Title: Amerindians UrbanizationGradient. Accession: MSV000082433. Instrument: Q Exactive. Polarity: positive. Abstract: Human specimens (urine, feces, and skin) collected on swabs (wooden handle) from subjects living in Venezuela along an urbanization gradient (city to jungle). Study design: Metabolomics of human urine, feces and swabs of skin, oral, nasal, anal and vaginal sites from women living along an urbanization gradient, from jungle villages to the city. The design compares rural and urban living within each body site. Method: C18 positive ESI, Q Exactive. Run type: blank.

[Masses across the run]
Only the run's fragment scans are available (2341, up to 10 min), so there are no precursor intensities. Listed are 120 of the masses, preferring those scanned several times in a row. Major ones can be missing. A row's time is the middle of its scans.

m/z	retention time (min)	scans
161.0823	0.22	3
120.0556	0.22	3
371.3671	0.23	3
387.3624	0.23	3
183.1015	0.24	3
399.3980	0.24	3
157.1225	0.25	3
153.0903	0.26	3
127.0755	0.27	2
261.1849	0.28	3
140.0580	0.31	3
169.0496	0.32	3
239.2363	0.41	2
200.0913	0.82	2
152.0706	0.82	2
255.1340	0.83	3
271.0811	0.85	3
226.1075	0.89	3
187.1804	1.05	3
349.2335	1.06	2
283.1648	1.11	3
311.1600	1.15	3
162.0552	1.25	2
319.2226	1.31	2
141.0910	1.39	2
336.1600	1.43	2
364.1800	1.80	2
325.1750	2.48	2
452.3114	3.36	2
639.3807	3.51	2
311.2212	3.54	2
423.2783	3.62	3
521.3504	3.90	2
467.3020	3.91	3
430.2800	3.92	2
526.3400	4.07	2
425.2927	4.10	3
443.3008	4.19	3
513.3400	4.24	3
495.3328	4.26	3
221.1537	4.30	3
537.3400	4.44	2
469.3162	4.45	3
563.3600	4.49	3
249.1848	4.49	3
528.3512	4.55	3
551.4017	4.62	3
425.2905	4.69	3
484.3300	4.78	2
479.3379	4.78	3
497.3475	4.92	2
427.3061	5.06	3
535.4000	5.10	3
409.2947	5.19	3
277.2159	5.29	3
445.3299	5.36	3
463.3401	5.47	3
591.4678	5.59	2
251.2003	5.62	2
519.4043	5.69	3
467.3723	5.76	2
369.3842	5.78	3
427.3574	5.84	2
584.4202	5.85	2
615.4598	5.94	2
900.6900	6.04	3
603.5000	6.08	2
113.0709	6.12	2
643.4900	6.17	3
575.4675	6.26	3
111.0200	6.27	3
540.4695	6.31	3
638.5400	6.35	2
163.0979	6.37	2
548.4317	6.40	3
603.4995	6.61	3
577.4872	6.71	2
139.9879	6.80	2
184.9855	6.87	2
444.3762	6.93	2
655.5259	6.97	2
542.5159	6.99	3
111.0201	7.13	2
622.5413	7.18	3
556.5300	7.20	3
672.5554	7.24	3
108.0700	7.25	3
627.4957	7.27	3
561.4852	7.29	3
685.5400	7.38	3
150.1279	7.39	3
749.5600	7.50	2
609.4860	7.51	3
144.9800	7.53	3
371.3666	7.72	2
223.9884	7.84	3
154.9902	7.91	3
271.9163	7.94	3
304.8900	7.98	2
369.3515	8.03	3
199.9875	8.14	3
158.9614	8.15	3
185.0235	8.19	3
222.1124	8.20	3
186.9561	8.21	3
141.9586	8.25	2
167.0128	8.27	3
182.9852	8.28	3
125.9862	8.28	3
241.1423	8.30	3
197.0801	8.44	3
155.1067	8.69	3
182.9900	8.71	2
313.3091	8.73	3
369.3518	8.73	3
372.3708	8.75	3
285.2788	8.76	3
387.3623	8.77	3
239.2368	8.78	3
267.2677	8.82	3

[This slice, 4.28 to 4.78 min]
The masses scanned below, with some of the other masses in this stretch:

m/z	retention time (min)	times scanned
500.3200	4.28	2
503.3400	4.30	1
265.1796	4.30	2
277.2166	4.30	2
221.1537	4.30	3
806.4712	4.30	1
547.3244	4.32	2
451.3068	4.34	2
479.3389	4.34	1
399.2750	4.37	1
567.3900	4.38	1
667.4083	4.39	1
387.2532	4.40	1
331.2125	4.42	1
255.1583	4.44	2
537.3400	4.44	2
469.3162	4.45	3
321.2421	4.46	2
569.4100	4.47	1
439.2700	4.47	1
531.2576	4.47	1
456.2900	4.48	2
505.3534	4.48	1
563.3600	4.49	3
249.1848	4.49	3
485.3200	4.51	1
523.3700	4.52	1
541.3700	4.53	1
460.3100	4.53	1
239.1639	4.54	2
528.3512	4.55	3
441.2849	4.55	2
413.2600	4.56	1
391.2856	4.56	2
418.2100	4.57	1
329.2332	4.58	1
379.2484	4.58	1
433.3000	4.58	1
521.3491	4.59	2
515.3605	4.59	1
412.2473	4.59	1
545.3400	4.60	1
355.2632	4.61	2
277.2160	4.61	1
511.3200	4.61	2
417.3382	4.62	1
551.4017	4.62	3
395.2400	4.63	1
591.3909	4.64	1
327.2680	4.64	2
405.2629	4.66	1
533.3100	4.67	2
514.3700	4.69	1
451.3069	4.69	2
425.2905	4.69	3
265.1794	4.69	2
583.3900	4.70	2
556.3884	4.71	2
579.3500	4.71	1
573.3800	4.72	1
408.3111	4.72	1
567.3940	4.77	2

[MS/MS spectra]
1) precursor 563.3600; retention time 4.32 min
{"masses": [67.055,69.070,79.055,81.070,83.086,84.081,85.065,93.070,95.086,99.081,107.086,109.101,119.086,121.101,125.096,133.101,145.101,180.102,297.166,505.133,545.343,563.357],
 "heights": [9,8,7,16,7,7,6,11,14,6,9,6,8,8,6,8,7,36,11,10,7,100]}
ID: Low-mass fragments fit 145.101 C11H13+, 119.086 C9H11+, 109.101 C8H13+, 107.086 C8H11+, 95.086 C7H11+, 93.070 C7H9+, 84.081 C5H10N+, 83.086 C6H11+, 81.070 C6H9+, 79.055 C6H7+, 69.070 C5H9+, 67.055 C5H7+. Possible markers: 84.081 (lysine or pipecolate immonium). No formula scored well. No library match.

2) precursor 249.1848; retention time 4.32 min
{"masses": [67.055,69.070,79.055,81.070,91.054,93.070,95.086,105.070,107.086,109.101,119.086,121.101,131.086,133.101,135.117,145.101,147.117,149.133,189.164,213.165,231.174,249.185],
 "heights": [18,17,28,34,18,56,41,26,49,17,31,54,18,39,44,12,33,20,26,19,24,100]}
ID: The ion is C16H25O2+. (p = 1.00).
Fragment ions: 249.185 = C16H25O2+ (precursor) | 231.174 = C16H23O+ (loss of H2O) | 213.165 = C16H21+ (loss of 2 H2O) | 189.164 = C14H21+ (loss of C2H4O2) | 149.133 = C11H17+ | 145.101 = C11H13+ | 131.086 = C10H11+ | 119.086 = C9H11+ | 109.101 = C8H13+ | 107.086 = C8H11+ | 105.070 = C8H9+ | 95.086 = C7H11+ | 93.070 = C7H9+ | 91.054 = C7H7+ | 81.070 = C6H9+ | 79.055 = C6H7+ | 69.070 = C5H9+ | 67.055 = C5H7+

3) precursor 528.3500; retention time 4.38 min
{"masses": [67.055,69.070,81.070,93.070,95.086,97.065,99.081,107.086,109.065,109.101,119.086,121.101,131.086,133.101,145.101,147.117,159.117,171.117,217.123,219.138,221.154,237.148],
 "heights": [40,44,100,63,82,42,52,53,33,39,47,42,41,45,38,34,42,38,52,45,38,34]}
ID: Ion C28H50NO8+, likely [M+NH4]+ of C28H46O8; structure open. (p = 0.89).
Fragment ions: 237.148 = C14H21O3+ | 221.154 = C14H21O2+ | 219.138 = C14H19O2+ | 217.123 = C14H17O2+ | 171.117 = C13H15+ | 159.117 = C12H15+ | 145.101 = C11H13+ | 131.086 = C10H11+ | 119.086 = C9H11+ | 109.101 = C8H13+ | 109.065 = C7H9O+ | 107.086 = C8H11+ | 99.081 = C6H11O+ | 97.065 = C6H9O+ | 95.086 = C7H11+ | 93.070 = C7H9+ | 81.070 = C6H9+ | 69.070 = C5H9+ | 67.055 = C5H7+

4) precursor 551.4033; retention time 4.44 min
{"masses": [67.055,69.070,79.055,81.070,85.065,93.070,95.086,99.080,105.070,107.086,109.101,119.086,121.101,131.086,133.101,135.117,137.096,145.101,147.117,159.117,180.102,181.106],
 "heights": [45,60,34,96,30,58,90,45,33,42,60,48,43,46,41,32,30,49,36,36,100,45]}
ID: Low-mass fragments fit 159.117 C12H15+, 145.101 C11H13+, 131.086 C10H11+, 119.086 C9H11+, 109.101 C8H13+, 107.086 C8H11+, 105.070 C8H9+, 95.086 C7H11+, 93.070 C7H9+, 81.070 C6H9+, 79.055 C6H7+, 69.070 C5H9+, 67.055 C5H7+. Tentative formulas, best first: C31H55N2O6+, score 0.10. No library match.

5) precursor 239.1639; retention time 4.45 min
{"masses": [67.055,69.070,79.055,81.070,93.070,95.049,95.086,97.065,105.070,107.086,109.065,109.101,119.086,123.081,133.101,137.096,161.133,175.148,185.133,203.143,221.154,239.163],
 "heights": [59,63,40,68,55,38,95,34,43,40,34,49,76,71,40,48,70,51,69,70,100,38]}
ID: The ion is C14H23O3+. (p = 1.00).
Fragment ions: 239.163 = C14H23O3+ (precursor) | 221.154 = C14H21O2+ (loss of H2O) | 203.143 = C14H19O+ (loss of 2 H2O) | 185.133 = C14H17+ (loss of 3 H2O) | 175.148 = C13H19+ (loss of CH2O2 + H2O) | 161.133 = C12H17+ (loss of C2H6O3) | 137.096 = C9H13O+ | 123.081 = C8H11O+ | 119.086 = C9H11+ | 109.101 = C8H13+ | 109.065 = C7H9O+ | 107.086 = C8H11+ | 105.070 = C8H9+ | 97.065 = C6H9O+ | 95.086 = C7H11+ | 95.049 = C6H7O+ | 93.070 = C7H9+ | 81.070 = C6H9+ | 79.055 = C6H7+ | 69.070 = C5H9+ | 67.055 = C5H7+

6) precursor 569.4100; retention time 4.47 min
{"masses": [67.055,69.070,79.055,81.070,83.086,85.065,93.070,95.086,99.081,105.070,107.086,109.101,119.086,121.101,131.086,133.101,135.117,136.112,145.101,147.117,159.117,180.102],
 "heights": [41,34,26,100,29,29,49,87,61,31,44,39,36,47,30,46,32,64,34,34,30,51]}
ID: Low-mass fragments fit 159.117 C12H15+, 145.101 C11H13+, 136.112 C9H14N+, 131.086 C10H11+, 119.086 C9H11+, 109.101 C8H13+, 107.086 C8H11+, 105.070 C8H9+, 95.086 C7H11+, 93.070 C7H9+, 83.086 C6H11+, 81.070 C6H9+, 79.055 C6H7+, 69.070 C5H9+, 67.055 C5H7+. Tentative formulas, best first: C38H53N2O2+, score 0.11. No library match.

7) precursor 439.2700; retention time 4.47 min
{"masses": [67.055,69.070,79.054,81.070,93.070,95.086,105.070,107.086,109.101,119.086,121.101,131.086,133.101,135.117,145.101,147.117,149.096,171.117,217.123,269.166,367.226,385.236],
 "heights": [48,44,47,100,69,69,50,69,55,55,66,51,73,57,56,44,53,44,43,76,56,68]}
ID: Best ion formula, uncertain: C24H39O7+. This ion alone may not settle the call. (p = 0.79).
Fragment ions: 385.236 = C24H33O4+ (loss of 3 H2O) | 367.226 = C24H31O3+ | 217.123 = C14H17O2+ | 171.117 = C13H15+ | 149.096 = C10H13O+ | 145.101 = C11H13+ | 131.086 = C10H11+ | 119.086 = C9H11+ | 109.101 = C8H13+ | 107.086 = C8H11+ | 105.070 = C8H9+ | 95.086 = C7H11+ | 93.070 = C7H9+ | 81.070 = C6H9+ | 79.054 = C6H7+ | 69.070 = C5H9+ | 67.055 = C5H7+

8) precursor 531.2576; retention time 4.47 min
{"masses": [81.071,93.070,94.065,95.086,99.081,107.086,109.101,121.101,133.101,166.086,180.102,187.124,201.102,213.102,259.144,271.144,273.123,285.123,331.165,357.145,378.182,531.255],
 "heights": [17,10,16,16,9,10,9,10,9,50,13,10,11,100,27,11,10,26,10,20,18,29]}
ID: Low-mass fragments fit 109.101 C8H13+, 107.086 C8H11+, 95.086 C7H11+, 94.065 C6H8N+, 93.070 C7H9+. No formula scored well. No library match.

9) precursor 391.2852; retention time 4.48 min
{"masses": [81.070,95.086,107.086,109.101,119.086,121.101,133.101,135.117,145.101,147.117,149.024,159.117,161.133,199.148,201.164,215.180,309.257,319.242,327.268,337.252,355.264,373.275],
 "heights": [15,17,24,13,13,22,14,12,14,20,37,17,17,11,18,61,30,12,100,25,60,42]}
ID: Neutral formula C24H38O4 ([M+H]+); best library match 12-Ketolithocholic acid, SMILES OC1CCC2(C)C(CCC3C2CC(=O)C2(C)C(C(C)CCC(=O)O)CCC32)C1. Regioisomers cannot be ruled out by MS2. Compound class: Lipids and lipid-like molecules > Steroids and steroid derivatives.
Fragment ions: 373.275 = C24H37O3+ (loss of H2O) | 355.264 = C24H35O2+ (loss of 2 H2O) | 337.252 = C24H33O+ (loss of 3 H2O) | 327.268 = C23H35O+ (loss of CH2O2 + H2O) | 319.242 = C24H31+ | 309.257 = C23H33+ | 215.180 = C16H23+ | 201.164 = C15H21+ | 199.148 = C15H19+ | 161.133 = C12H17+ | 159.117 = C12H15+ | 145.101 = C11H13+ | 119.086 = C9H11+ | 109.101 = C8H13+ | 107.086 = C8H11+ | 95.086 = C7H11+

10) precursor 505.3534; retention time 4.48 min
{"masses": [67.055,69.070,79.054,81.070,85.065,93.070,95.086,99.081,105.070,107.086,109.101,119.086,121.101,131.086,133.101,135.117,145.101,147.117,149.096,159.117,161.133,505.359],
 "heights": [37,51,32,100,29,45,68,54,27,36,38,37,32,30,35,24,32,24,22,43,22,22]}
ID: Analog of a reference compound (CC(C(O)C=CC(C)(C)O)C1CCC2(C)C3C(=O)C=C4C(CCC(O)C4(C)C)C3(C)CCC12C); mass difference +31.9898, +O2. (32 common, 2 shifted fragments) Likely C30H48O6, observed as [M+H]+. Probably two more oxygens; the site is not known. The link is tentative.
Fragment ions: 161.133 = C12H17+ | 159.117 = C12H15+ | 149.096 = C10H13O+ | 145.101 = C11H13+ | 131.086 = C10H11+ | 119.086 = C9H11+ | 109.101 = C8H13+ | 107.086 = C8H11+ | 105.070 = C8H9+ | 95.086 = C7H11+ | 93.070 = C7H9+ | 81.070 = C6H9+ | 79.054 = C6H7+ | 69.070 = C5H9+ | 67.055 = C5H7+

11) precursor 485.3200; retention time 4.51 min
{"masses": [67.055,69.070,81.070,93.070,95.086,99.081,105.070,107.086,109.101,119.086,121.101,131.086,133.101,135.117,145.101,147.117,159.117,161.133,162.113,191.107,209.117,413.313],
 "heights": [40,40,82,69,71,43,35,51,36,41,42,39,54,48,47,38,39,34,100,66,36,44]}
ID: Best ion formula, uncertain: C28H46NaO5+. (p = 0.53).
Fragment ions: 209.117 = C12H17O3+ | 191.107 = C12H15O2+ | 161.133 = C12H17+ | 159.117 = C12H15+ | 145.101 = C11H13+ | 131.086 = C10H11+ | 119.086 = C9H11+ | 109.101 = C8H13+ | 107.086 = C8H11+ | 105.070 = C8H9+ | 99.081 = C6H11O+ | 95.086 = C7H11+ | 93.070 = C7H9+ | 81.070 = C6H9+ | 69.070 = C5H9+ | 67.055 = C5H7+

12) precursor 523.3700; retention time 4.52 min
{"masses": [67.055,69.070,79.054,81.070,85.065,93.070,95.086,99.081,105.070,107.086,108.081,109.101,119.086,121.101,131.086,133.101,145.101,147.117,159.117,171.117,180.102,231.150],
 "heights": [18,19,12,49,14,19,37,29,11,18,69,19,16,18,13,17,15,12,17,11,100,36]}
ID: Low-mass fragments fit 171.117 C13H15+, 159.117 C12H15+, 145.101 C11H13+, 131.086 C10H11+, 119.086 C9H11+, 109.101 C8H13+, 108.081 C7H10N+, 107.086 C8H11+, 105.070 C8H9+, 95.086 C7H11+, 93.070 C7H9+, 81.070 C6H9+, 79.054 C6H7+, 69.070 C5H9+, 67.055 C5H7+. No formula scored well. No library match.

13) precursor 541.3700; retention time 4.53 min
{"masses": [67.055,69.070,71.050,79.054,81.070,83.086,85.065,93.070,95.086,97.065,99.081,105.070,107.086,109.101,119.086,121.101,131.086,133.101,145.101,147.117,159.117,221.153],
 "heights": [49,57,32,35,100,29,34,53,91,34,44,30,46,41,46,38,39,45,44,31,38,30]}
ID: Low-mass fragments fit 159.117 C12H15+, 145.101 C11H13+, 131.086 C10H11+, 119.086 C9H11+, 109.101 C8H13+, 107.086 C8H11+, 105.070 C8H9+, 95.086 C7H11+, 93.070 C7H9+, 83.086 C6H11+, 81.070 C6H9+, 79.054 C6H7+, 71.050 C4H7O+, 69.070 C5H9+, 67.055 C5H7+. Tentative formulas, best first: C34H53O3S+, score 0.15. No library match. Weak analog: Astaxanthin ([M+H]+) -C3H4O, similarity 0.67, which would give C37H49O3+.

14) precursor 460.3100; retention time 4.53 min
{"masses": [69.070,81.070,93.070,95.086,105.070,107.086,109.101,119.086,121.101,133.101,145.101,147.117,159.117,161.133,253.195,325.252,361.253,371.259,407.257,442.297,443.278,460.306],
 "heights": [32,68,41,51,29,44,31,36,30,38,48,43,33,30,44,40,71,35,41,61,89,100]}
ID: Low-mass fragments fit 161.133 C12H17+, 159.117 C12H15+, 145.101 C11H13+, 119.086 C9H11+, 109.101 C8H13+, 107.086 C8H11+, 105.070 C8H9+, 95.086 C7H11+, 93.070 C7H9+, 81.070 C6H9+, 69.070 C5H9+. No formula scored well. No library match.

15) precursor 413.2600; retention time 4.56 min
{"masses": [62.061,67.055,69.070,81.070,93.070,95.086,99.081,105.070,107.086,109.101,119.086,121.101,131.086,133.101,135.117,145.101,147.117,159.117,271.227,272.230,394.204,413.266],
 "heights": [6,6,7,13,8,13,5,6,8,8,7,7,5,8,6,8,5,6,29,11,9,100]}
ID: Low-mass fragments fit 159.117 C12H15+, 145.101 C11H13+, 131.086 C10H11+, 119.086 C9H11+, 109.101 C8H13+, 107.086 C8H11+, 105.070 C8H9+, 95.086 C7H11+, 93.070 C7H9+, 81.070 C6H9+, 69.070 C5H9+, 67.055 C5H7+, 62.061 C2H8NO+. No formula scored well. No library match.

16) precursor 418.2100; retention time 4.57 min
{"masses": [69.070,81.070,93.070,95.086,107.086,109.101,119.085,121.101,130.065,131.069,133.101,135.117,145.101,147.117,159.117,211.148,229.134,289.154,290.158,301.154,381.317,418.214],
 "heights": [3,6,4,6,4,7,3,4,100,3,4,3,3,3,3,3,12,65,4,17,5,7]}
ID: Ion C25H28N3O3+, likely [M+H]+ of C25H27N3O3; structure open. (p = 0.84).
Fragment ions: 418.214 = C25H28N3O3+ (precursor) | 301.154 = C17H21N2O3+ | 289.154 = C16H21N2O3+ | 229.134 = C14H17N2O+ | 130.065 = C9H8N+ | 109.101 = C8H13+ | 107.086 = C8H11+ | 95.086 = C7H11+ | 81.070 = C6H9+

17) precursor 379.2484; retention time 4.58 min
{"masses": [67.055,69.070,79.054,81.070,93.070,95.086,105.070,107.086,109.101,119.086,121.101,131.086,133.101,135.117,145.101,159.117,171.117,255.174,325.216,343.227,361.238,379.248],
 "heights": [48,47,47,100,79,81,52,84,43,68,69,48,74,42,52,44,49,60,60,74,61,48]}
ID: Ion C22H35O5+, likely [M+H]+ of C22H34O5; structure open. (p = 0.81).
Fragment ions: 379.248 = C22H35O5+ (precursor) | 361.238 = C22H33O4+ (loss of H2O) | 343.227 = C22H31O3+ (loss of 2 H2O) | 325.216 = C22H29O2+ (loss of 3 H2O) | 171.117 = C13H15+ | 159.117 = C12H15+ | 145.101 = C11H13+ | 131.086 = C10H11+ | 119.086 = C9H11+ | 109.101 = C8H13+ | 107.086 = C8H11+ | 105.070 = C8H9+ | 95.086 = C7H11+ | 93.070 = C7H9+ | 81.070 = C6H9+ | 79.054 = C6H7+ | 69.070 = C5H9+ | 67.055 = C5H7+

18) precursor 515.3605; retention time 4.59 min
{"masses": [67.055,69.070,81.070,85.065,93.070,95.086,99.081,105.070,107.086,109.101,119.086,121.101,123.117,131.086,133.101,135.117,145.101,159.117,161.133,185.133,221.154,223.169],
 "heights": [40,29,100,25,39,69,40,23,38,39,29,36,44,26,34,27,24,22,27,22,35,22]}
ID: Low-mass fragments fit 161.133 C12H17+, 159.117 C12H15+, 145.101 C11H13+, 131.086 C10H11+, 123.117 C9H15+, 119.086 C9H11+, 109.101 C8H13+, 107.086 C8H11+, 105.070 C8H9+, 95.086 C7H11+, 93.070 C7H9+, 81.070 C6H9+, 69.070 C5H9+, 67.055 C5H7+. Tentative formulas, best first: C28H51O8+, score 0.13. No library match. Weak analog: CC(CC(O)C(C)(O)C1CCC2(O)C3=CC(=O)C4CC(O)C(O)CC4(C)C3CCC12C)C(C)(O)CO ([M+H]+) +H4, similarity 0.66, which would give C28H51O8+.

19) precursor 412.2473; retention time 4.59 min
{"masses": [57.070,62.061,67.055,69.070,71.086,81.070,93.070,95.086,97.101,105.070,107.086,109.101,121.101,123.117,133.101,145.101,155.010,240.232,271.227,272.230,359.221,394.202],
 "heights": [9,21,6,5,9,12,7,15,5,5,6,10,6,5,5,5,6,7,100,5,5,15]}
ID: Lipid: LPE 13:0 (C18H38NO7P, [M+H]+). Branching and the place of the chain on the backbone are not determined.
Fragment ions: 359.221 = C15H36O7P+ (loss of C3H3N) | 271.227 = C16H31O3+ | 240.232 = C15H30NO+ | 155.010 = C3H8O5P+ | 145.101 = C11H13+ | 123.117 = C9H15+ | 109.101 = C8H13+ | 107.086 = C8H11+ | 105.070 = C8H9+ | 97.101 = C7H13+ | 95.086 = C7H11+ | 93.070 = C7H9+ | 81.070 = C6H9+ | 71.086 = C5H11+ | 69.070 = C5H9+ | 67.055 = C5H7+ | 62.061 = C2H8NO+ | 57.070 = C4H9+

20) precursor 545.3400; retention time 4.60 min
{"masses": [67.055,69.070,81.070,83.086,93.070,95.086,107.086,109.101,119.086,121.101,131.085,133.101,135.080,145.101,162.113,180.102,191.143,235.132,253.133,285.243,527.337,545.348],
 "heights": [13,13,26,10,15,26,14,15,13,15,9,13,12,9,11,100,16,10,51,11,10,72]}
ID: Low-mass fragments fit 145.101 C11H13+, 131.085 C10H11+, 119.086 C9H11+, 109.101 C8H13+, 107.086 C8H11+, 95.086 C7H11+, 93.070 C7H9+, 83.086 C6H11+, 81.070 C6H9+, 69.070 C5H9+, 67.055 C5H7+. Tentative formulas, best first: C31H49N2O4S+, score 0.17. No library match.

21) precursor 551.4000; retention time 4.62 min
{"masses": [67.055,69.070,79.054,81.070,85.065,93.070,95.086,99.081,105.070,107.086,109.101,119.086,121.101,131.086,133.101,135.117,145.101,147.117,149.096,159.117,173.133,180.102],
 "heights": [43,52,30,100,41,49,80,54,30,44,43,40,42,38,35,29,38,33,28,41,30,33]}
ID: Low-mass fragments fit 173.133 C13H17+, 159.117 C12H15+, 145.101 C11H13+, 131.086 C10H11+, 119.086 C9H11+, 109.101 C8H13+, 107.086 C8H11+, 105.070 C8H9+, 95.086 C7H11+, 93.070 C7H9+, 81.070 C6H9+, 79.054 C6H7+, 69.070 C5H9+, 67.055 C5H7+. Tentative formulas, best first: C38H51N2O+, score 0.10. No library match.

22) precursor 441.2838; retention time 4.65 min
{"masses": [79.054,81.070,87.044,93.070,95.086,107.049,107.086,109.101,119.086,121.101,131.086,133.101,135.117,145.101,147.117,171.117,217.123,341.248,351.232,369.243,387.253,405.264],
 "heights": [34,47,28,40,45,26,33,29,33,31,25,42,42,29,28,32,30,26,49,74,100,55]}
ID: Ion C24H41O7+, likely [M+H]+ of C24H40O7; structure open. (p = 0.90).
Fragment ions: 405.264 = C24H37O5+ (loss of 2 H2O) | 387.253 = C24H35O4+ (loss of 3 H2O) | 369.243 = C24H33O3+ | 351.232 = C24H31O2+ | 341.248 = C23H33O2+ | 217.123 = C14H17O2+ | 171.117 = C13H15+ | 145.101 = C11H13+ | 131.086 = C10H11+ | 119.086 = C9H11+ | 109.101 = C8H13+ | 107.086 = C8H11+ | 107.049 = C7H7O+ | 95.086 = C7H11+ | 93.070 = C7H9+ | 87.044 = C4H7O2+ | 81.070 = C6H9+ | 79.054 = C6H7+

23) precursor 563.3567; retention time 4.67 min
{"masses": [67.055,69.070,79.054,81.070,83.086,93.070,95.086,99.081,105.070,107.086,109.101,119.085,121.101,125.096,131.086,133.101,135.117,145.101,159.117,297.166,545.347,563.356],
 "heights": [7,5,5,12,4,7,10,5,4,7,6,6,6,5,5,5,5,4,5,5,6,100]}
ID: Precursor loses H2O to 545.347. Low-mass fragments fit 159.117 C12H15+, 145.101 C11H13+, 131.086 C10H11+, 119.085 C9H11+, 109.101 C8H13+, 107.086 C8H11+, 105.070 C8H9+, 95.086 C7H11+, 93.070 C7H9+, 83.086 C6H11+, 81.070 C6H9+, 79.054 C6H7+, 69.070 C5H9+, 67.055 C5H7+. No formula scored well. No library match.

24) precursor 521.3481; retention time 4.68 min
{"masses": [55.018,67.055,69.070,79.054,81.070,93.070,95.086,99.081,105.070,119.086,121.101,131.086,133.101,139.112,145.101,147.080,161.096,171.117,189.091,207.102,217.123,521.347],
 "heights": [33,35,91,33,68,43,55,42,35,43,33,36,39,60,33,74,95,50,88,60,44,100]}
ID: The ion is C30H49O7+. A better scan would help confirm this. (p = 0.96).
Fragment ions: 521.347 = C30H49O7+ (precursor) | 217.123 = C14H17O2+ | 207.102 = C12H15O3+ | 189.091 = C12H13O2+ | 171.117 = C13H15+ | 161.096 = C11H13O+ | 147.080 = C10H11O+ | 145.101 = C11H13+ | 139.112 = C9H15O+ | 131.086 = C10H11+ | 119.086 = C9H11+ | 105.070 = C8H9+ | 99.081 = C6H11O+ | 95.086 = C7H11+ | 93.070 = C7H9+ | 81.070 = C6H9+ | 79.054 = C6H7+ | 69.070 = C5H9+ | 67.055 = C5H7+ | 55.018 = C3H3O+

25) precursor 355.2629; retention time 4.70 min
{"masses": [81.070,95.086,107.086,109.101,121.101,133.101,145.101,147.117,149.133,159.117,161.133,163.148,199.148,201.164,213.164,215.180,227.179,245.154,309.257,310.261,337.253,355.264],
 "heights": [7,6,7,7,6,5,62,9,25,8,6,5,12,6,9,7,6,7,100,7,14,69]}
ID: The ion is C24H35O2+. (p = 1.00). Likely class: Steroids and steroid derivatives.
Fragment ions: 355.264 = C24H35O2+ (precursor) | 337.253 = C24H33O+ (loss of H2O) | 309.257 = C23H33+ (loss of CH2O2) | 245.154 = C16H21O2+ | 227.179 = C17H23+ | 215.180 = C16H23+ | 213.164 = C16H21+ | 201.164 = C15H21+ | 199.148 = C15H19+ | 163.148 = C12H19+ | 161.133 = C12H17+ | 159.117 = C12H15+ | 149.133 = C11H17+ | 145.101 = C11H13+ | 109.101 = C8H13+ | 107.086 = C8H11+ | 95.086 = C7H11+ | 81.070 = C6H9+

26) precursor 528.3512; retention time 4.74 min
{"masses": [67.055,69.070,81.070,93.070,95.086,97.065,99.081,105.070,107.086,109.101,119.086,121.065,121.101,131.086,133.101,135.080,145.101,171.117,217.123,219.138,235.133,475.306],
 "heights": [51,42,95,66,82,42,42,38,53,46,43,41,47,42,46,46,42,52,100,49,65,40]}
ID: Ion C28H50NO8+, likely [M+NH4]+ of C28H46O8; structure open. (p = 0.89).
Fragment ions: 475.306 = C28H43O6+ (loss of 2 H2O + NH3) | 235.133 = C14H19O3+ | 219.138 = C14H19O2+ | 217.123 = C14H17O2+ | 171.117 = C13H15+ | 145.101 = C11H13+ | 135.080 = C9H11O+ | 131.086 = C10H11+ | 121.065 = C8H9O+ | 119.086 = C9H11+ | 109.101 = C8H13+ | 107.086 = C8H11+ | 105.070 = C8H9+ | 99.081 = C6H11O+ | 97.065 = C6H9O+ | 95.086 = C7H11+ | 93.070 = C7H9+ | 81.070 = C6H9+ | 69.070 = C5H9+ | 67.055 = C5H7+

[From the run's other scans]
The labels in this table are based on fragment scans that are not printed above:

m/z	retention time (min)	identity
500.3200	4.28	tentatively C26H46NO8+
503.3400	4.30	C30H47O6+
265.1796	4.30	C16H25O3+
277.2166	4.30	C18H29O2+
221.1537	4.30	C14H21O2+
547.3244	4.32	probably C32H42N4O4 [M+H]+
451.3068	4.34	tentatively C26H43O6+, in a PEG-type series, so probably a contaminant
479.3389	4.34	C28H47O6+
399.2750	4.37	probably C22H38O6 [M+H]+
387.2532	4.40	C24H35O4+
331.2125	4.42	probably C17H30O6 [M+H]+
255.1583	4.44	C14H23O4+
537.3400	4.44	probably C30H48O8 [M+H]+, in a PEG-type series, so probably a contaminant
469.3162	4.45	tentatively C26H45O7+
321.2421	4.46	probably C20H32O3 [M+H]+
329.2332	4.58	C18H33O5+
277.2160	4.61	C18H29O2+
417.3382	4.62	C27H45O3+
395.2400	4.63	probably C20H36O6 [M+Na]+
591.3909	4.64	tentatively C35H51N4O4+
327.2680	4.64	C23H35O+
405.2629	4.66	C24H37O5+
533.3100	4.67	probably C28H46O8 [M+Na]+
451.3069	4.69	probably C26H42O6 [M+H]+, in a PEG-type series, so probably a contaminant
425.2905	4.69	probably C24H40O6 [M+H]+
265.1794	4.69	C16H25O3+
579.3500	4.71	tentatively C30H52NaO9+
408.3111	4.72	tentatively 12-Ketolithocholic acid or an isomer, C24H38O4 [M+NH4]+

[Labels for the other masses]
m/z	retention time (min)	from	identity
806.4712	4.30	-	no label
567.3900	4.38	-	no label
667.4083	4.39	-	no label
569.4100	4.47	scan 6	no label
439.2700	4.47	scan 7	tentatively C24H39O7+
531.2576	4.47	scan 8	no label
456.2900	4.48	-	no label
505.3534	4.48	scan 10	probably C30H48O6 [M+H]+
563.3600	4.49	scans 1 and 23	no label
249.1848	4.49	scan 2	C16H25O2+
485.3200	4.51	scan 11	tentatively C28H46NaO5+
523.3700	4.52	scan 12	no label
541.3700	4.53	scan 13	no label
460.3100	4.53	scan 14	no label
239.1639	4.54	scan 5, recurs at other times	C14H23O3+ (perhaps background, or a peak's tail)
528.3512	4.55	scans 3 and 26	probably C28H46O8 [M+NH4]+
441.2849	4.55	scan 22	probably C24H40O7 [M+H]+
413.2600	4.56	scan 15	no label
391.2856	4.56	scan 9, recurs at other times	putatively 12-Ketolithocholic acid, C24H38O4 [M+H]+ (perhaps background, or a peak's tail)
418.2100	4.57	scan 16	probably C25H27N3O3 [M+H]+
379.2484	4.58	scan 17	probably C22H34O5 [M+H]+
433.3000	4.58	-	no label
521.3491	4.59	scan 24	probably C30H49O7+
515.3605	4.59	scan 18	no label
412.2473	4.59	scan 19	LPE 13:0, C18H38NO7P [M+H]+
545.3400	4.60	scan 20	no label
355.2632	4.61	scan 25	C24H35O2+
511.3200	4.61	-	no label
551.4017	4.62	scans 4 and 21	no label
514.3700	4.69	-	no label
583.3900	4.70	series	probably an ethoxylated polymer, in a series with steps of C2H4O
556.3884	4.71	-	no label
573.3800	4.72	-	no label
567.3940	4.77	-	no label